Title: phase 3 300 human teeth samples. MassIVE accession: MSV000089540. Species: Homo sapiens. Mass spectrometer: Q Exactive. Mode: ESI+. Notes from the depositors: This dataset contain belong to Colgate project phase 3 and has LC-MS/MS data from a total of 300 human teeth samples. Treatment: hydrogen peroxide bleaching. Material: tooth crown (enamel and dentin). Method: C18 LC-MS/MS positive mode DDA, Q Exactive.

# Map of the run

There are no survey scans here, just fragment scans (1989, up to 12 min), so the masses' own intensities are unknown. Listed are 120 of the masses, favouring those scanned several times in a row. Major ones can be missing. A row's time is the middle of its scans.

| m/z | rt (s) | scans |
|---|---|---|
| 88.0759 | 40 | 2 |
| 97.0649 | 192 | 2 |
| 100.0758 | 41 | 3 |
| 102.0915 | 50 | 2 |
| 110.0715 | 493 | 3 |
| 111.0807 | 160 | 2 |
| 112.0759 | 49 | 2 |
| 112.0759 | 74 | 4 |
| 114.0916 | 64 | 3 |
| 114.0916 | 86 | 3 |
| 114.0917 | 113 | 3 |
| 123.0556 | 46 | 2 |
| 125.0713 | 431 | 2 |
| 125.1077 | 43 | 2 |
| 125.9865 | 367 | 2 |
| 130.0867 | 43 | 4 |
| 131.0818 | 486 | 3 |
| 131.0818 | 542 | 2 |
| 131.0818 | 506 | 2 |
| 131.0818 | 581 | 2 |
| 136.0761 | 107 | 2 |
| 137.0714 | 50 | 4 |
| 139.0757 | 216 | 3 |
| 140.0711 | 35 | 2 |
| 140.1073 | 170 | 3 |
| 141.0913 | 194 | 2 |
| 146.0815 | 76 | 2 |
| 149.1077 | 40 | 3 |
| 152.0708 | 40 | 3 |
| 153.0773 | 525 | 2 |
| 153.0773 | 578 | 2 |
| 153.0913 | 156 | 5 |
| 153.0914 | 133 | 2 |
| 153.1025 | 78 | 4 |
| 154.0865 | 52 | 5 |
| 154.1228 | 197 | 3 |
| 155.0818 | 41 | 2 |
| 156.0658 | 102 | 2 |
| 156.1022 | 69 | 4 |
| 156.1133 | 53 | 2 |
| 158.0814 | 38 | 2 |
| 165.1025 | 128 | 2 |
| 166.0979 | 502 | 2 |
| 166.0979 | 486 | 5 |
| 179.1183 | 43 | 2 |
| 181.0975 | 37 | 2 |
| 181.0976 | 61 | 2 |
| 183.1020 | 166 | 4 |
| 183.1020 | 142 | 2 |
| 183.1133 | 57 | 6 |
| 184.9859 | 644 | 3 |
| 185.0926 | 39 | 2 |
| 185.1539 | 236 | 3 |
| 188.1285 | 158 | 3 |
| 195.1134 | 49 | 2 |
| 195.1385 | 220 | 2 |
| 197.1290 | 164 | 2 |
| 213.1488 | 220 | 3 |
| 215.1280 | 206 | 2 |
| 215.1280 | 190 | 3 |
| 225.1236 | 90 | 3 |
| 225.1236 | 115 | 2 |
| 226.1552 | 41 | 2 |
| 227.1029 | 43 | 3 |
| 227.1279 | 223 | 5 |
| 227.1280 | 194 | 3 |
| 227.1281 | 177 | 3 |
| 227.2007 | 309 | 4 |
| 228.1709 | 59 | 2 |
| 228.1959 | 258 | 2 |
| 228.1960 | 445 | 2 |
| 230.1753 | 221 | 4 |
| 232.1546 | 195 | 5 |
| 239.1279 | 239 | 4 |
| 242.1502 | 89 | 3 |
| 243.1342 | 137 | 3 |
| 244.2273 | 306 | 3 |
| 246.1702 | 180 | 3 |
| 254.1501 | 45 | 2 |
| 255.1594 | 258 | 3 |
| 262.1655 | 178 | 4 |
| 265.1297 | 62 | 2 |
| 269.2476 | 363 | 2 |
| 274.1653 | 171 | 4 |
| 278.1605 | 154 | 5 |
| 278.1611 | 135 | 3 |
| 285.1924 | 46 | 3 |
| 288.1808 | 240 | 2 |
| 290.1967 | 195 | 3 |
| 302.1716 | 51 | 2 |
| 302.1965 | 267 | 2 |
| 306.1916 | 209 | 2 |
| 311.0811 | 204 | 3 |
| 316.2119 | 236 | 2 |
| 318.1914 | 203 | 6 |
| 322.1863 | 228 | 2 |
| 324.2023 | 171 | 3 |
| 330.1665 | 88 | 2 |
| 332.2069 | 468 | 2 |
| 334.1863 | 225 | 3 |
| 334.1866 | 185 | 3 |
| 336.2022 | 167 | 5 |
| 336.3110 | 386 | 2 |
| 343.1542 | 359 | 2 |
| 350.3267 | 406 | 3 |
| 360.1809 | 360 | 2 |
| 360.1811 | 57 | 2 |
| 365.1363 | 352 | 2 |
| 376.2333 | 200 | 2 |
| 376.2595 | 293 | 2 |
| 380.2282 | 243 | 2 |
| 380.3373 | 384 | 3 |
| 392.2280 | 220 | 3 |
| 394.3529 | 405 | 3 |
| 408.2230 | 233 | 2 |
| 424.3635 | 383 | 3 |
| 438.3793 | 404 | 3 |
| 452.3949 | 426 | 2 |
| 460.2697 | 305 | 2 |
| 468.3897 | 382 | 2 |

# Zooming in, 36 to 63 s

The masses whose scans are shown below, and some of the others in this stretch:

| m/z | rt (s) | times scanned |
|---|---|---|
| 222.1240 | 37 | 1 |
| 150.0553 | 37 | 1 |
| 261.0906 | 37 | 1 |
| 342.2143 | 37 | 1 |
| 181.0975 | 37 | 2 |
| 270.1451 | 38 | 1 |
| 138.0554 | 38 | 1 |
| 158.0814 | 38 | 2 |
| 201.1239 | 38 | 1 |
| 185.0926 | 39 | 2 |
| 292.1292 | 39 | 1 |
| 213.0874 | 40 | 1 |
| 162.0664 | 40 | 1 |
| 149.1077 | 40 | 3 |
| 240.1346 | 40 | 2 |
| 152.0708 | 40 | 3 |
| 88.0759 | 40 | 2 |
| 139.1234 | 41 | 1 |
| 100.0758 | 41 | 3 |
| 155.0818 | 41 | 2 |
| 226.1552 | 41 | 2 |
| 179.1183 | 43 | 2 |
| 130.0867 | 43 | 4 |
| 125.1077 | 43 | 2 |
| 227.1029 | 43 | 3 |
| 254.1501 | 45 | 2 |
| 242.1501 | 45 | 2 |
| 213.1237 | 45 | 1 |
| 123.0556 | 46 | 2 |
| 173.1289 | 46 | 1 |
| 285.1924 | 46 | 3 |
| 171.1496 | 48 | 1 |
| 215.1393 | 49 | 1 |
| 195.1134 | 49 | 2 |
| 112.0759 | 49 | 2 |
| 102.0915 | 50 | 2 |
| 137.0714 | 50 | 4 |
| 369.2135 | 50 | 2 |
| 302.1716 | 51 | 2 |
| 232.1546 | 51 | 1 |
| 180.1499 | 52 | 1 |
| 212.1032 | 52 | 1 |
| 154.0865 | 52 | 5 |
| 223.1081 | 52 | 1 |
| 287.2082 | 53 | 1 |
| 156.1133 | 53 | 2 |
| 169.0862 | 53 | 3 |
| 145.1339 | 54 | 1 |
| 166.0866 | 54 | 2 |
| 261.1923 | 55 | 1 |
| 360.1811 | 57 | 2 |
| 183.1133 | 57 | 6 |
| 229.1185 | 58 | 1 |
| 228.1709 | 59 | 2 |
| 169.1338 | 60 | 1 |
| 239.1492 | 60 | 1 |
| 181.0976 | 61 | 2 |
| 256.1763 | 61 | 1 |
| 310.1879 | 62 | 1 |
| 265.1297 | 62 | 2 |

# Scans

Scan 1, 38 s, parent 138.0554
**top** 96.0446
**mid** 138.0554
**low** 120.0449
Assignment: Composition C7H8NO2+; not identified further.
Assigned peaks:
- 96.0446 C5H6NO+
- 120.0449 C7H6NO+
- 138.0554 C7H8NO2+ precursor

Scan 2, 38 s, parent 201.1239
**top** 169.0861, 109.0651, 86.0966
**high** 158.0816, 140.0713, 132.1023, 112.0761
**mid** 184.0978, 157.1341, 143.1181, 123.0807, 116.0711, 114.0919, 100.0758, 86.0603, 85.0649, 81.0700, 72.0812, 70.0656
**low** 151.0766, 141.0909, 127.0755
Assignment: Ion formula probably C9H17N2O3+.
Assigned peaks:
- 70.0656 C4H8N+
- 72.0812 C4H10N+
- 81.0700 C6H9+
- 85.0649 C5H9O+
- 86.0603 C4H8NO+
- 86.0966 C5H12N+
- 100.0758 C5H10NO+
- 109.0651 C7H9O+
- 112.0761 C6H10NO+
- 114.0919 C6H12NO+
- 116.0711 C5H10NO2+
- 123.0807 C8H11O+
- 127.0755 C7H11O2+
- 132.1023 C6H14NO2+
- 140.0713 C7H10NO2+
- 141.0909 C8H13O2+
- 143.1181 C7H15N2O+
- 157.1341 C8H17N2O+
- 158.0816 C7H12NO3+
- 184.0978 C9H14NO3+

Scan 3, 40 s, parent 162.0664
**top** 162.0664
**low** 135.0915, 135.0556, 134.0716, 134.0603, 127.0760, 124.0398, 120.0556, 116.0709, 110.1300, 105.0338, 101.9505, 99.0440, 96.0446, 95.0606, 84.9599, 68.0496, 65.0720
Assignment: Composition C8H8N3O+; not identified further.
Assigned peaks:
- 68.0496 C4H6N+
- 95.0606 C5H7N2+
- 96.0446 C5H6NO+
- 105.0338 C7H5O+
- 120.0556 C6H6N3+
- 134.0716 C7H8N3+
- 135.0556 C7H7N2O+
- 162.0664 C8H8N3O+ precursor

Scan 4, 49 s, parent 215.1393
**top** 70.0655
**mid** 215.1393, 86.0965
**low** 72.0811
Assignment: [M+H]+ of C10H18N2O3; probably H-Pro-Val-OH, CC(C)C(NC(=O)C1CCCN1)C(=O)O or a near isomer.
Assigned peaks:
- 70.0655 C4H8N+
- 72.0811 C4H10N+
- 86.0965 C5H12N+
- 215.1393 C10H19N2O3+ precursor

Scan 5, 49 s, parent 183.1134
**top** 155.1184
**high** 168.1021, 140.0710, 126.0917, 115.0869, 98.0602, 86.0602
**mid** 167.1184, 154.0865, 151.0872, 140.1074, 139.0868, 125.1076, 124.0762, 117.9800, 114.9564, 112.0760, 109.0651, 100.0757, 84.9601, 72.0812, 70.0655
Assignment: Ion formula probably C9H15N2O2+. A better scan would help confirm this.
Assigned peaks:
- 70.0655 C4H8N+
- 72.0812 C4H10N+
- 86.0602 C4H8NO+
- 98.0602 C5H8NO+
- 100.0757 C5H10NO+
- 109.0651 C7H9O+
- 112.0760 C6H10NO+
- 115.0869 C5H11N2O+
- 124.0762 C7H10NO+
- 125.1076 C7H13N2+
- 126.0917 C7H12NO+
- 139.0868 C7H11N2O+
- 140.0710 C7H10NO2+
- 140.1074 C8H14NO+
- 151.0872 C8H11N2O+
- 154.0865 C8H12NO2+
- 155.1184 C8H15N2O+

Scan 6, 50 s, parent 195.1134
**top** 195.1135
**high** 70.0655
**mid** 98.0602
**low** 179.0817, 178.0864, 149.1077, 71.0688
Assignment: [M+H]+ of C10H14N2O2; a weak lead is O=C1C2CCCN2C(=O)C2CCCN12 or something close to it.
Assigned peaks:
- 70.0655 C4H8N+
- 98.0602 C5H8NO+
- 149.1077 C9H13N2+
- 178.0864 C10H12NO2+
- 179.0817 C9H11N2O2+
- 195.1135 C10H15N2O2+ precursor

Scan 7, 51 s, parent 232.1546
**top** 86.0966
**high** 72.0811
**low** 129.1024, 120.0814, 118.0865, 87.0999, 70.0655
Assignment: Composition C11H22NO4+; not identified further.
Assigned peaks:
- 70.0655 C4H8N+
- 72.0811 C4H10N+
- 86.0966 C5H12N+
- 118.0865 C5H12NO2+
- 120.0814 C8H10N+

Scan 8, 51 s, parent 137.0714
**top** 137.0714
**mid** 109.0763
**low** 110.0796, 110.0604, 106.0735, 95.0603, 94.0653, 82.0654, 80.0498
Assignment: Composition C7H9N2O+; not identified further.
Assigned peaks:
- 80.0498 C5H6N+
- 82.0654 C5H8N+
- 94.0653 C6H8N+
- 95.0603 C5H7N2+
- 109.0763 C6H9N2+
- 110.0604 C6H8NO+
- 137.0714 C7H9N2O+ precursor

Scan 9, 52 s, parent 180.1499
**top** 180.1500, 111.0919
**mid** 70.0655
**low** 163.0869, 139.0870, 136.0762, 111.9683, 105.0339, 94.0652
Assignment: Composition C10H18N3+; not identified further. A better scan would help confirm this.
Assigned peaks:
- 70.0655 C4H8N+
- 94.0652 C6H8N+
- 111.0919 C6H11N2+
- 180.1500 C10H18N3+ precursor

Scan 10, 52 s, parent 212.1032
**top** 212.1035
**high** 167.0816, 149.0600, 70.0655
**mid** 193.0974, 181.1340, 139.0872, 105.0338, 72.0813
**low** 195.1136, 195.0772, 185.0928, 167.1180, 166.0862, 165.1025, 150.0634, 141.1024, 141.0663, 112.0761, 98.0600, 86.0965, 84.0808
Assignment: Likely formula C9H13N3O3 ([M+H]+, ion C9H14N3O3+).
Assigned peaks:
- 70.0655 C4H8N+
- 72.0813 C4H10N+
- 84.0808 C5H10N+
- 86.0965 C5H12N+
- 98.0600 C5H8NO+
- 105.0338 C7H5O+
- 112.0761 C6H10NO+
- 139.0872 C7H11N2O+
- 141.0663 C6H9N2O2+
- 141.1024 C7H13N2O+
- 167.0816 C8H11N2O2+
- 185.0928 C8H13N2O3+
- 195.0772 C9H11N2O3+
- 212.1035 C9H14N3O3+ precursor

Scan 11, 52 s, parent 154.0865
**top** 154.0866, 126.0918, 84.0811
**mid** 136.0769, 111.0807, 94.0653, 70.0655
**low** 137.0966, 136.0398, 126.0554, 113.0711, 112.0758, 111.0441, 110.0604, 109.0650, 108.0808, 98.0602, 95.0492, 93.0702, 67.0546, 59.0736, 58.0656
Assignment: Composition C8H12NO2+; not identified further.
Assigned peaks:
- 58.0656 C3H8N+
- 67.0546 C5H7+
- 70.0655 C4H8N+
- 84.0811 C5H10N+
- 93.0702 C7H9+
- 94.0653 C6H8N+
- 95.0492 C6H7O+
- 98.0602 C5H8NO+
- 108.0808 C7H10N+
- 109.0650 C7H9O+
- 110.0604 C6H8NO+
- 111.0441 C6H7O2+
- 111.0807 C7H11O+
- 112.0758 C6H10NO+
- 126.0554 C6H8NO2+
- 126.0918 C7H12NO+
- 136.0769 C8H10NO+
- 154.0866 C8H12NO2+ precursor

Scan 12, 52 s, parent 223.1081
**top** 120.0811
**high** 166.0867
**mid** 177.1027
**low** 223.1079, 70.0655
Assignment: Putatively Glycyl-L-phenylalanine (C11H14N2O3, [M+H]+): NCC(=O)NC(Cc1ccccc1)C(=O)O.
Assigned peaks:
- 120.0811 C8H10N+ phenylalanine immonium
- 166.0867 C9H12NO2+ from *NC(Cc1ccccc1)C(=O)O
- 177.1027 C10H13N2O+
- 223.1079 C11H15N2O3+ precursor

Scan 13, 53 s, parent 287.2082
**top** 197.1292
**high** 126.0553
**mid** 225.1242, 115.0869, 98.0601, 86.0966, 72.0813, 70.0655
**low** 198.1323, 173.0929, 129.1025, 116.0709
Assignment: Ion formula probably C13H27N4O3+.
Assigned peaks:
- 70.0655 C4H8N+
- 72.0813 C4H10N+
- 86.0966 C5H12N+
- 98.0601 C5H8NO+
- 115.0869 C5H11N2O+
- 116.0709 C5H10NO2+
- 126.0553 C6H8NO2+
- 129.1025 C6H13N2O+
- 173.0929 C7H13N2O3+
- 197.1292 C10H17N2O2+

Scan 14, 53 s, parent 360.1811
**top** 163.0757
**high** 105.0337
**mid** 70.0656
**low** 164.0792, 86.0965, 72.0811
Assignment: [M+NH4]+ of C20H22O5; best candidate, uncertain: Di(propylene glycol) dibenzoate, CC(COCC(C)OC(=O)c1ccccc1)OC(=O)c1ccccc1.
Assigned peaks:
- 105.0337 C7H5O+
- 163.0757 C10H11O2+
Ranked candidates for C20H22O5 [M+NH4]+:
- Di(propylene glycol) dibenzoate, CC(COCC(C)OC(=O)c1ccccc1)OC(=O)c1ccccc1 0.61
- 2-(2-benzoyloxypropoxy)propyl benzoate, CC(COC(=O)c1ccccc1)OCC(C)OC(=O)c1ccccc1 0.14
- 2-(1-benzoyloxypropan-2-yloxy)propyl benzoate, CC(COC(=O)c1ccccc1)OC(C)COC(=O)c1ccccc1 0.06
- 3-(3-benzoyloxypropoxy)propyl benzoate, O=C(OCCCOCCCOC(=O)c1ccccc1)c1ccccc1 0.04
- none of these 0.15

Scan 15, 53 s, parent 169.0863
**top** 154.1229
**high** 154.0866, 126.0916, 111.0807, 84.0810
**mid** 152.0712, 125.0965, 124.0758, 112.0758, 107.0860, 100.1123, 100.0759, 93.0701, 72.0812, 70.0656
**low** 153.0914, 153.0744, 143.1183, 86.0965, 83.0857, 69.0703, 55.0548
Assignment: Neutral losses: CO2 to 125.0965. Small ions: 153.0914 C9H13O2+, 125.0965 C8H13O+, 124.0758 C7H10NO+, 112.0758 C6H10NO+, 111.0807 C7H11O+, 107.0860 C8H11+, 100.0759 C5H10NO+, 93.0701 C7H9+, 83.0857 C6H11+, 69.0703 C5H9+, 55.0548 C4H7+.

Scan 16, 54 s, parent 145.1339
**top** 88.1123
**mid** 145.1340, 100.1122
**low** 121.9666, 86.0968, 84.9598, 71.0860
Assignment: Likely formula C7H16N2O ([M+H]+, ion C7H17N2O+).
Assigned peaks:
- 71.0860 C5H11+
- 86.0968 C5H12N+
- 88.1123 C5H14N+
- 100.1122 C6H14N+
- 145.1340 C7H17N2O+ precursor

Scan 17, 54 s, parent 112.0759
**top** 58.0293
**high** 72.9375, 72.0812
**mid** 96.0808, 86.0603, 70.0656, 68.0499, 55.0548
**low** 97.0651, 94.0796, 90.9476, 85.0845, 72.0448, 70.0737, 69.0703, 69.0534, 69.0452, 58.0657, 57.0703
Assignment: Composition C6H10NO+; not identified further.
Assigned peaks:
- 55.0548 C4H7+
- 57.0703 C4H9+
- 58.0293 C2H4NO+
- 58.0657 C3H8N+
- 68.0499 C4H6N+
- 69.0703 C5H9+
- 70.0656 C4H8N+
- 72.0448 C3H6NO+
- 86.0603 C4H8NO+

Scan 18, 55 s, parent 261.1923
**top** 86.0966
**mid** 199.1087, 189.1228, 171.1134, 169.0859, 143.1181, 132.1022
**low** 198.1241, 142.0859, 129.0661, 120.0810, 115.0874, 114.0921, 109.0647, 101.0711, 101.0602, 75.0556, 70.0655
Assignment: Ion formula probably C11H25N4O3+.
Assigned peaks:
- 70.0655 C4H8N+
- 75.0556 C2H7N2O+
- 86.0966 C5H12N+
- 101.0602 C5H9O2+
- 101.0711 C4H9N2O+
- 109.0647 C7H9O+
- 114.0921 C6H12NO+
- 115.0874 C5H11N2O+
- 120.0810 C8H10N+
- 129.0661 C5H9N2O2+
- 132.1022 C6H14NO2+
- 142.0859 C7H12NO2+
- 143.1181 C7H15N2O+
- 171.1134 C8H15N2O2+
- 198.1241 C9H16N3O2+

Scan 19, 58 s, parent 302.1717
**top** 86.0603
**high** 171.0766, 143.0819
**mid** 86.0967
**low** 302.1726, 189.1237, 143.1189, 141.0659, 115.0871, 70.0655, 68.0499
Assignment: Likely formula C13H23N3O5 ([M+H]+, ion C13H24N3O5+).
Assigned peaks:
- 68.0499 C4H6N+
- 70.0655 C4H8N+
- 86.0603 C4H8NO+
- 86.0967 C5H12N+
- 115.0871 C5H11N2O+
- 141.0659 C6H9N2O2+
- 143.0819 C6H11N2O2+
- 143.1189 C7H15N2O+
- 171.0766 C7H11N2O3+
- 189.1237 C8H17N2O3+
- 302.1726 C13H24N3O5+ precursor
Ranked candidates for C13H23N3O5 [M+H]+:
- CC(C)CC(NC(=O)CNC(=O)C1CC(O)CN1)C(=O)O (in silico) 0.10
- CCC(C)C(NC(=O)CNC(=O)C1CC(O)CN1)C(=O)O (in silico) 0.06
- none of these 0.84

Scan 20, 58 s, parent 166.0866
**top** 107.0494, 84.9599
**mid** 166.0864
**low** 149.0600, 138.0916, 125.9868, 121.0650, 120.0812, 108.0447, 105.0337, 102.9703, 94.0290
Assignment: Composition C9H12NO2+; not identified further.
Assigned peaks:
- 94.0290 C5H4NO+
- 105.0337 C7H5O+
- 107.0494 C7H7O+
- 108.0447 C6H6NO+
- 120.0812 C8H10N+
- 121.0650 C8H9O+
- 138.0916 C8H12NO+
- 149.0600 C9H9O2+
- 166.0864 C9H12NO2+ precursor

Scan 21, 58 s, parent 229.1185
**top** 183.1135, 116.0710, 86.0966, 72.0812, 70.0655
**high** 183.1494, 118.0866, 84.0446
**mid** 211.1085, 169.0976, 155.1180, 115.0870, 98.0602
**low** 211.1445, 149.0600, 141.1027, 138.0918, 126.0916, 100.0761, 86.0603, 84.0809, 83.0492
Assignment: Level 3: C10H16N2O4 | [M+H]+ | Pyroglutamylvaline or isomer | CC(C)C(NC(=O)C1CCC(=O)N1)C(=O)O.
Assigned peaks:
- 70.0655 C4H8N+
- 72.0812 C4H10N+
- 84.0446 C4H6NO+
- 86.0966 C5H12N+
- 100.0761 C5H10NO+
- 116.0710 C5H10NO2+
- 118.0866 C5H12NO2+
- 138.0918 C8H12NO+
- 155.1180 C8H15N2O+
- 183.1135 C9H15N2O2+
- 211.1085 C10H15N2O3+

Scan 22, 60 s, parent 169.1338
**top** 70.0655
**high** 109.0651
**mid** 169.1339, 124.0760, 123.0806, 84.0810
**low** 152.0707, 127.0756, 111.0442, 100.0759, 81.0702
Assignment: Likely formula C9H16N2O ([M+H]+, ion C9H17N2O+).
Assigned peaks:
- 70.0655 C4H8N+
- 81.0702 C6H9+
- 84.0810 C5H10N+
- 100.0759 C5H10NO+
- 109.0651 C7H9O+
- 123.0806 C8H11O+
- 124.0760 C7H10NO+
- 169.1339 C9H17N2O+ precursor

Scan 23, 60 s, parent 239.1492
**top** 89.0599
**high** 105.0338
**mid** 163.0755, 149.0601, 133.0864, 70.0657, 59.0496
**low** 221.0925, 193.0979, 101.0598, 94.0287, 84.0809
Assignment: Small ions: 133.0864 C6H13O3+, 94.0287 C5H4NO+, 89.0599 C4H9O2+, 70.0657 C4H8N+, 59.0496 C3H7O+. Often a marker: 133.0864 (polyethylene glycol unit), 89.0599 (polyethylene glycol unit), 70.0657 (proline immonium); isomers are possible.

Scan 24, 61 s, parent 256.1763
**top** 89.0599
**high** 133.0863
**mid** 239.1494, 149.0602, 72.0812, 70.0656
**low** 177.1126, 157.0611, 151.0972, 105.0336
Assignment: [M+NH4]+ of C10H22O6; best candidate, uncertain: pentaethylene glycol, OCCOCCOCCOCCOCCO.
Assigned peaks:
- 89.0599 C4H9O2+
- 105.0336 C7H5O+
- 133.0863 C6H13O3+
- 151.0972 C6H15O4+
- 177.1126 C8H17O4+
- 239.1494 C10H23O6+
Ranked candidates for C10H22O6 [M+NH4]+:
- pentaethylene glycol, OCCOCCOCCOCCOCCO 0.57
- none of these 0.43

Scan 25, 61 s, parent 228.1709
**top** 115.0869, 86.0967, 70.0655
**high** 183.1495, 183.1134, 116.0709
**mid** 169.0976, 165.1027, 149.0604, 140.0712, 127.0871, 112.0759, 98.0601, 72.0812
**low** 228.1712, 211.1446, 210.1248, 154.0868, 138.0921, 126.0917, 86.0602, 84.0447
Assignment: Composition C11H22N3O2+; not identified further.
Assigned peaks:
- 70.0655 C4H8N+
- 72.0812 C4H10N+
- 84.0447 C4H6NO+
- 86.0602 C4H8NO+
- 86.0967 C5H12N+
- 98.0601 C5H8NO+
- 112.0759 C6H10NO+
- 115.0869 C5H11N2O+
- 116.0709 C5H10NO2+
- 126.0917 C7H12NO+
- 127.0871 C6H11N2O+
- 138.0921 C8H12NO+
- 140.0712 C7H10NO2+
- 154.0868 C8H12NO2+
- 165.1027 C9H13N2O+
- 169.0976 C8H13N2O2+
- 183.1134 C9H15N2O2+
- 183.1495 C10H19N2O+
- 211.1446 C11H19N2O2+
- 228.1712 C11H22N3O2+ precursor

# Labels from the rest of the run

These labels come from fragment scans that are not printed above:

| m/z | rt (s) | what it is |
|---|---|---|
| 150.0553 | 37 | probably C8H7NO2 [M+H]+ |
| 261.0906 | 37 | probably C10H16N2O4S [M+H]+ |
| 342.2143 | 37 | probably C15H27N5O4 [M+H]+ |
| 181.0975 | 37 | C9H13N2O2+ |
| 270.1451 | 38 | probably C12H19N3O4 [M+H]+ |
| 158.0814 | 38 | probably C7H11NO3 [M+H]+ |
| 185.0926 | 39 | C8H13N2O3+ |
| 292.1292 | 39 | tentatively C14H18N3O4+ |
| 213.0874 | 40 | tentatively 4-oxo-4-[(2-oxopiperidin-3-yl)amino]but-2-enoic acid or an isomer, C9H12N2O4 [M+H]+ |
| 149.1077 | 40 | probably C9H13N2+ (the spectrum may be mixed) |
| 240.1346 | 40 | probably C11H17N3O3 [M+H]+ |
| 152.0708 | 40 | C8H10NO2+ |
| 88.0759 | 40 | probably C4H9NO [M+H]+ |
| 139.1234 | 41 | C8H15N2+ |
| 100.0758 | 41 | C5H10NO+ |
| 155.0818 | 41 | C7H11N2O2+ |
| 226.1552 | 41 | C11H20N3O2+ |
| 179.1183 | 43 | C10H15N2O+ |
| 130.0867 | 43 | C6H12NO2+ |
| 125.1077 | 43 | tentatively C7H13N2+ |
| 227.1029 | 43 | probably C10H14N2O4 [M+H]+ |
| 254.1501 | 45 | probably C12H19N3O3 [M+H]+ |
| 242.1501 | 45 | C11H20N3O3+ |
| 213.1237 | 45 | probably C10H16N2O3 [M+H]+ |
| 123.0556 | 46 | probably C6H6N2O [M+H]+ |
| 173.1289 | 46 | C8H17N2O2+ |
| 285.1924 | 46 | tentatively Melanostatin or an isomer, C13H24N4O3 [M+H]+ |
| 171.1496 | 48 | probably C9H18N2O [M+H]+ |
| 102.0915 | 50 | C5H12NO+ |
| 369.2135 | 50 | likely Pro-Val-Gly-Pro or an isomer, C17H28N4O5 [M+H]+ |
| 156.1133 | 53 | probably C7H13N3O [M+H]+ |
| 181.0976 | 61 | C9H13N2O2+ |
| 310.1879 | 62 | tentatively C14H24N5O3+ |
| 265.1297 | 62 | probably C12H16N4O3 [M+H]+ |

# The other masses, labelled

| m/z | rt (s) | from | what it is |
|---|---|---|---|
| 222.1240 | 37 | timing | probably [M+H-H2O]+ of the molecule that gives 240.1346 (C11H17N3O3) |
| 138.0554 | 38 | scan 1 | C7H8NO2+ |
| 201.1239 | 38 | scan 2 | tentatively C9H17N2O3+ |
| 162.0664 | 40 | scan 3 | C8H8N3O+ |
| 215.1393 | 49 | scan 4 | likely H-Pro-Val-OH or an isomer, C10H18N2O3 [M+H]+ |
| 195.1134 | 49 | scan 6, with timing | tentatively O=C1C2CCCN2C(=O)C2CCCN12 or an isomer, C10H14N2O2 [M+H]+, though it may just be [M+H-H2O]+ of the molecule that gives 213.1237 (C10H16N2O3) |
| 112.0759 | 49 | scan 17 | C6H10NO+ |
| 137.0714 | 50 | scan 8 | C7H9N2O+ |
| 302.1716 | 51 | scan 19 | probably C13H23N3O5 [M+H]+ |
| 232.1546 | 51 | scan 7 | C11H22NO4+ |
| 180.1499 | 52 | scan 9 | probably C10H18N3+ |
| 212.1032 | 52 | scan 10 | probably C9H13N3O3 [M+H]+ |
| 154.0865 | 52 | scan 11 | C8H12NO2+ |
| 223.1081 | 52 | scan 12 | putatively Glycyl-L-phenylalanine, C11H14N2O3 [M+H]+ |
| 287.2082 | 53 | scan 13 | tentatively C13H27N4O3+ |
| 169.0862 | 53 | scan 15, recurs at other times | not assigned (perhaps background, or a peak's tail) |
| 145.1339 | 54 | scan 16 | probably C7H16N2O [M+H]+ |
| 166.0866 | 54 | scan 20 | C9H12NO2+ |
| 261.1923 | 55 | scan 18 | tentatively C11H25N4O3+ |
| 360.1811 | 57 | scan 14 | tentatively Di(propylene glycol) dibenzoate, C20H22O5 [M+NH4]+, usually a lab contaminant |
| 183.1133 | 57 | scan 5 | tentatively C9H15N2O2+ |
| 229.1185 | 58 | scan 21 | tentatively Pyroglutamylvaline or an isomer, C10H16N2O4 [M+H]+ |
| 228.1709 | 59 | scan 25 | C11H22N3O2+ |
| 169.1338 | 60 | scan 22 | probably C9H16N2O [M+H]+ |
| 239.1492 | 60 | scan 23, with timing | probably [M+H]+ of the molecule that gives 256.1763 (tentatively pentaethylene glycol), usually a lab contaminant |
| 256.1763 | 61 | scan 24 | tentatively pentaethylene glycol, C10H22O6 [M+NH4]+, usually a lab contaminant |

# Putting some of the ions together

- At 40 s, 2 masses probably come from one molecule, C11H17N3O3: 240.1346 [M+H]+ and 222.1240 [M+H-H2O]+.
- At 61 s, 2 masses probably come from one molecule, tentatively pentaethylene glycol (C10H22O6), usually a lab contaminant: 256.1763 [M+NH4]+ and 239.1492 [M+H]+.